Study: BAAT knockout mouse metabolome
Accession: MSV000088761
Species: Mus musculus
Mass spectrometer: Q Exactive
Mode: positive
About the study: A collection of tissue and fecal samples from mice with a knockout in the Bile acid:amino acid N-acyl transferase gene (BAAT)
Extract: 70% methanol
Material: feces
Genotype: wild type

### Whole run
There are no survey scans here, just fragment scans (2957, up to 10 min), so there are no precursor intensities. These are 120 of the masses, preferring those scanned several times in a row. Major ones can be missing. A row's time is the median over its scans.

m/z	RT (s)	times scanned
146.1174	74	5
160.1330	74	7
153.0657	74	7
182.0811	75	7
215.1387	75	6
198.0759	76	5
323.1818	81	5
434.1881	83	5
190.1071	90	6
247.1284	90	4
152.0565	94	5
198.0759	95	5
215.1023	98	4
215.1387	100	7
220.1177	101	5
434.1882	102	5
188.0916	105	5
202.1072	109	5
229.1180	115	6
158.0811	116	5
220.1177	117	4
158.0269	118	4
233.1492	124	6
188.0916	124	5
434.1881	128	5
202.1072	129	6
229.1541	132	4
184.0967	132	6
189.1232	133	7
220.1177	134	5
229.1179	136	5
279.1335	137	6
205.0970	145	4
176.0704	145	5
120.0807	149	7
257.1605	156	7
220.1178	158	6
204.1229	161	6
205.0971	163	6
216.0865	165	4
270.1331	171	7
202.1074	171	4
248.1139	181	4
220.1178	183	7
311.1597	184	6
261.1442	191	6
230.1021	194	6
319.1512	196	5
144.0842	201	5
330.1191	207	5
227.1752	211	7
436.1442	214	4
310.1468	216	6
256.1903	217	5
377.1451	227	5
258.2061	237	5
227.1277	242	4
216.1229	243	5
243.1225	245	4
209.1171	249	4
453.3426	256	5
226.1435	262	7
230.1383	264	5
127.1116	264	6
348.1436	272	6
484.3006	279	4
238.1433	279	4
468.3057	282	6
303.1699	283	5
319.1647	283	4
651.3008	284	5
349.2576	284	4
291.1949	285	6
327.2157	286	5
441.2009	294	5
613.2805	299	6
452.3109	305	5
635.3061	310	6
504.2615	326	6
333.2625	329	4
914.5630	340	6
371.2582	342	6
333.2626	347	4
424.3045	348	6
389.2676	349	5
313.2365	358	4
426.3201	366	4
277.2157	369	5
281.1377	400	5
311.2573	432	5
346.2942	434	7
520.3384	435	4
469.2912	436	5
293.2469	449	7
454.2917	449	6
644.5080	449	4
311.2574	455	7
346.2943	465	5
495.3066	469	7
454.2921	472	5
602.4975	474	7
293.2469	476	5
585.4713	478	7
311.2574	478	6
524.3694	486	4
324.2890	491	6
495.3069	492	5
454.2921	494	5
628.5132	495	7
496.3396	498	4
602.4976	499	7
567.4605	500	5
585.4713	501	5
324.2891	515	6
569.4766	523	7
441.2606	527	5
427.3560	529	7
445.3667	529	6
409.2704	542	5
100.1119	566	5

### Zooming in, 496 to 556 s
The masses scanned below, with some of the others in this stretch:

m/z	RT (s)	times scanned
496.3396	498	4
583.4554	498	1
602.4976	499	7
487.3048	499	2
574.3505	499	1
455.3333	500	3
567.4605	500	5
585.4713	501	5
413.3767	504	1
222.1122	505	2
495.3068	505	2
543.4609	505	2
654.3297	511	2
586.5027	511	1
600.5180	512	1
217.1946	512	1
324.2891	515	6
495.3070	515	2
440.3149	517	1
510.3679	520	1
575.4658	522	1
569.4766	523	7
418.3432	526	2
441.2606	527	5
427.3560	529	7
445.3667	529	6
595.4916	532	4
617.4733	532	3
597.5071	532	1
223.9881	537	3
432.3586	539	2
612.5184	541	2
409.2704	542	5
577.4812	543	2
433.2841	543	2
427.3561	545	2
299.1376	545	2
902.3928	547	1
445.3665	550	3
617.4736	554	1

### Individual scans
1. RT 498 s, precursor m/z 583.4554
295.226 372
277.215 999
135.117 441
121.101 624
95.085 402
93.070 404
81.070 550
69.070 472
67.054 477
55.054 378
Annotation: Candidate ion formulas, none certain: C34H63O7+, score 0.88. Top candidate: [M+H]+ of C34H62O7. Under C34H63O7+: fragments: 295.226 C18H31O3+, 277.215 C18H29O2+, 135.117 C10H15+, 95.085 C7H11+, 93.070 C7H9+, 81.070 C6H9+, 69.070 C5H9+, 67.054 C5H7+, 55.054 C4H7+.

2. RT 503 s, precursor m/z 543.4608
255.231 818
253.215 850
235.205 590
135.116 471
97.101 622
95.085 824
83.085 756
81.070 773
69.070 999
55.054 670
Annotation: Ion C32H63O6+; neutral C32H62O6, RDBE 2; structure open.
Fragment ions: 55.054: C4H7+; 69.070: C5H9+; 81.070: C6H9+; 83.085: C6H11+; 95.085: C7H11+; 97.101: C7H13+; 135.116: C10H15+; 235.205: C16H27O+; 253.215: C16H29O2+; 255.231: C16H31O2+

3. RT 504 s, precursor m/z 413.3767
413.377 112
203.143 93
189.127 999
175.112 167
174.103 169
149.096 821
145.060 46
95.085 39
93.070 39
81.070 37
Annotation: Tentatively alpha-Tocopherol, Cc1c(C)c2c(c(C)c1O)CCC(C)(CCCC(C)CCCC(C)CCCC(C)C)O2 or a related isomer (C29H50O2, [M+H-H2O]+). Confidence 0.60. Likely class: Prenol lipids.
Fragment ions: 149.096: C10H13O+; 174.103: C12H14O+•; 175.112: C12H15O+; 189.127: C13H17O+; 203.143: C14H19O+; 413.377: C29H49O+ precursor

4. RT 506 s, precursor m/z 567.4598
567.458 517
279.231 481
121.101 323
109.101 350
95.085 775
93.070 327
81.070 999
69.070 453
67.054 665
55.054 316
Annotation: Tentative composition C34H63O6+. Confidence 0.53.
Fragment ions: 55.054: C4H7+; 67.054: C5H7+; 69.070: C5H9+; 81.070: C6H9+; 93.070: C7H9+; 95.085: C7H11+; 109.101: C8H13+; 279.231: C18H31O2+; 567.458: C34H63O6+ precursor

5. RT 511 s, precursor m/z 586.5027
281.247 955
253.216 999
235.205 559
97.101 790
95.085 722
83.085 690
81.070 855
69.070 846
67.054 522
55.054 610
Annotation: Ion C34H68NO6+, likely [M+NH4]+ of C34H64O6; structure open. Confidence 0.85.
Fragment ions: 55.054: C4H7+; 67.054: C5H7+; 69.070: C5H9+; 81.070: C6H9+; 83.085: C6H11+; 95.085: C7H11+; 97.101: C7H13+; 235.205: C16H27O+; 253.216: C16H29O2+; 281.247: C18H33O2+

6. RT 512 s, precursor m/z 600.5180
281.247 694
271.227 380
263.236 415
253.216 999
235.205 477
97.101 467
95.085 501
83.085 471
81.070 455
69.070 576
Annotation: Ion C35H70NO6+, likely [M+NH4]+ of C35H66O6; structure open. Confidence 0.92.
Fragment ions: 69.070: C5H9+; 81.070: C6H9+; 83.085: C6H11+; 95.085: C7H11+; 97.101: C7H13+; 235.205: C16H27O+; 253.216: C16H29O2+; 263.236: C18H31O+; 271.227: C16H31O3+; 281.247: C18H33O2+

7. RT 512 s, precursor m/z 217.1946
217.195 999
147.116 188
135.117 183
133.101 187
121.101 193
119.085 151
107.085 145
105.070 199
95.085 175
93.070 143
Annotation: Composition C16H25+; not identified further. Confidence 1.00.
Fragment ions: 93.070: C7H9+; 95.085: C7H11+; 105.070: C8H9+; 107.085: C8H11+; 119.085: C9H11+ (loss of C7H14); 133.101: C10H13+ (loss of C6H12); 135.117: C10H15+ (loss of C6H10); 147.116: C11H15+ (loss of C5H10); 217.195: C16H25+ precursor

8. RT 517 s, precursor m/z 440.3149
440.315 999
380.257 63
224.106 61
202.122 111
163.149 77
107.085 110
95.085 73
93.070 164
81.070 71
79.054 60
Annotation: Composition C28H42NO3+; not identified further. Confidence 0.99.
Fragment ions: 79.054: C6H7+; 81.070: C6H9+; 93.070: C7H9+; 95.085: C7H11+; 107.085: C8H11+; 163.149: C12H19+; 202.122: C13H16NO+; 224.106: C15H14NO+; 380.257: C25H34NO2+ (loss of C3H8O); 440.315: C28H42NO3+ precursor

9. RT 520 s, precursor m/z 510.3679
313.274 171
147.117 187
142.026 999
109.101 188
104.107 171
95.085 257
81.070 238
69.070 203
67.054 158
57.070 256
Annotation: [M+H]+ of C29H52NO4P; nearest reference CC(C)CCCC(C)C1CCC2C3CC=C4CC(OP(=O)(O)OCCN)CCC4(C)C3CCC12C, or a close isomer.
Fragment ions: 67.054: C5H7+; 69.070: C5H9+; 81.070: C6H9+; 95.085: C7H11+; 109.101: C8H13+; 142.026: C2H9NO4P+; 147.117: C11H15+

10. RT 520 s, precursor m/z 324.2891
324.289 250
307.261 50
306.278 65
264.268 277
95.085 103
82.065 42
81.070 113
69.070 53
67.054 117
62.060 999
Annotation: [M+H]+ of NAE 18:2, C20H37NO2. Confidence 0.97.
Fragment ions: 62.060: C2H8NO+; 67.054: C5H7+; 69.070: C5H9+; 81.070: C6H9+; 82.065: C5H8N+; 95.085: C7H11+; 264.268: C18H34N+ (loss of C2H4O2); 306.278: C20H36NO+ (loss of H2O); 307.261: C20H35O2+ (loss of NH3); 324.289: C20H38NO2+ precursor

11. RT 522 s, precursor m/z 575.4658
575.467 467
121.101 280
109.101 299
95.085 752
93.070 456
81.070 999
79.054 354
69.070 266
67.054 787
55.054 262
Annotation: Tentative composition C36H63O5+. Confidence 0.86. Likely class: Glycerolipids.
Fragment ions: 55.054: C4H7+; 67.054: C5H7+; 69.070: C5H9+; 79.054: C6H7+; 81.070: C6H9+; 93.070: C7H9+; 95.085: C7H11+; 109.101: C8H13+; 575.467: C36H63O5+ precursor

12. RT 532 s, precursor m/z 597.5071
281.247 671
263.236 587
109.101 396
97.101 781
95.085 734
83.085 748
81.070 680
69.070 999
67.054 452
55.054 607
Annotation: Composition C36H69O6+; not identified further. Confidence 0.99.
Fragment ions: 55.054: C4H7+; 67.054: C5H7+; 69.070: C5H9+; 81.070: C6H9+; 83.085: C6H11+; 95.085: C7H11+; 97.101: C7H13+; 109.101: C8H13+; 263.236: C18H31O+; 281.247: C18H33O2+

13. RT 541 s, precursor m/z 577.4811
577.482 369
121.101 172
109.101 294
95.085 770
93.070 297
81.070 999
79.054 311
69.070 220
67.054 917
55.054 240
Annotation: Composition C36H65O5+; not identified further. A better scan would help confirm this. Confidence 0.90.
Fragment ions: 55.054: C4H7+; 67.054: C5H7+; 69.070: C5H9+; 79.054: C6H7+; 81.070: C6H9+; 93.070: C7H9+; 95.085: C7H11+; 109.101: C8H13+; 577.482: C36H65O5+ precursor

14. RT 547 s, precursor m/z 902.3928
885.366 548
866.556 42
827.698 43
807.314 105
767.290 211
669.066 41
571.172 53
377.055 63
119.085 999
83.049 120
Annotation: Precursor loses NH3 to 885.366. Fragments with one fitting formula: 119.085 C9H11+, 83.049 C5H7O+.

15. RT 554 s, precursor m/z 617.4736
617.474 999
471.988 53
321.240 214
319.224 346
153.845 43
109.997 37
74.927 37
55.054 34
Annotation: Tentative composition C36H66NaO6+. Confidence 0.58.
Fragment ions: 55.054: C4H7+; 319.224: C18H32NaO3+; 321.240: C18H34NaO3+; 617.474: C36H66NaO6+ precursor

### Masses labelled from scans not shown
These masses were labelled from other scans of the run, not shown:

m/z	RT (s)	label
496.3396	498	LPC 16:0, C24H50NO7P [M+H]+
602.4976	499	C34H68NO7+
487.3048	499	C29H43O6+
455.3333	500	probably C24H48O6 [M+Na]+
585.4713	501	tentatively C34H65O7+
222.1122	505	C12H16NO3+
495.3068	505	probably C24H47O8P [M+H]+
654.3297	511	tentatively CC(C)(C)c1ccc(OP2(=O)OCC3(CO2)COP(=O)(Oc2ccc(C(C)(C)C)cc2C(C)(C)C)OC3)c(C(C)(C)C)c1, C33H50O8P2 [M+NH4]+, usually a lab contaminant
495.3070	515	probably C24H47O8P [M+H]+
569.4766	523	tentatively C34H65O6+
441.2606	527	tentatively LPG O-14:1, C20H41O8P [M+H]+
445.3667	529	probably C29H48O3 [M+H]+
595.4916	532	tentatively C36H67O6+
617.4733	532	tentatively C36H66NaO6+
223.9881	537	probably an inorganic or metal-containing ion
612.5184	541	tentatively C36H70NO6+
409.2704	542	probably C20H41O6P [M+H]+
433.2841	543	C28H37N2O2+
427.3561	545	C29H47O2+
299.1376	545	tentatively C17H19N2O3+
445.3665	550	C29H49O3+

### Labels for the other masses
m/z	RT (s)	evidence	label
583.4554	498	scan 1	unknown
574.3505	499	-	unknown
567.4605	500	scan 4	tentatively C34H63O6+
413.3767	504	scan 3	tentatively alpha-Tocopherol or an isomer, C29H50O2 [M+H-H2O]+
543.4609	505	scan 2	C32H63O6+
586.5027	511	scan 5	probably C34H64O6 [M+NH4]+
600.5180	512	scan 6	probably C35H66O6 [M+NH4]+
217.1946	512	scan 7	C16H25+
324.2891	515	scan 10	NAE 18:2, C20H37NO2 [M+H]+
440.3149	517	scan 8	C28H42NO3+
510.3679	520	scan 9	tentatively CC(C)CCCC(C)C1CCC2C3CC=C4CC(OP(=O)(O)OCCN)CCC4(C)C3CCC12C or an isomer, C29H52NO4P [M+H]+
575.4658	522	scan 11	tentatively C36H63O5+
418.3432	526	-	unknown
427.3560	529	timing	probably [M+H-H2O]+ of the molecule that gives 445.3667 (C29H48O3)
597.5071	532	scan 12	C36H69O6+
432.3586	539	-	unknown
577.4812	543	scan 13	probably C36H65O5+
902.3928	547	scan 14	unknown
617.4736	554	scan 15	tentatively C36H66NaO6+

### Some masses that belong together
- At 529 s, 2 masses probably come from one molecule, C29H48O3: 445.3667 [M+H]+ and 427.3560 [M+H-H2O]+.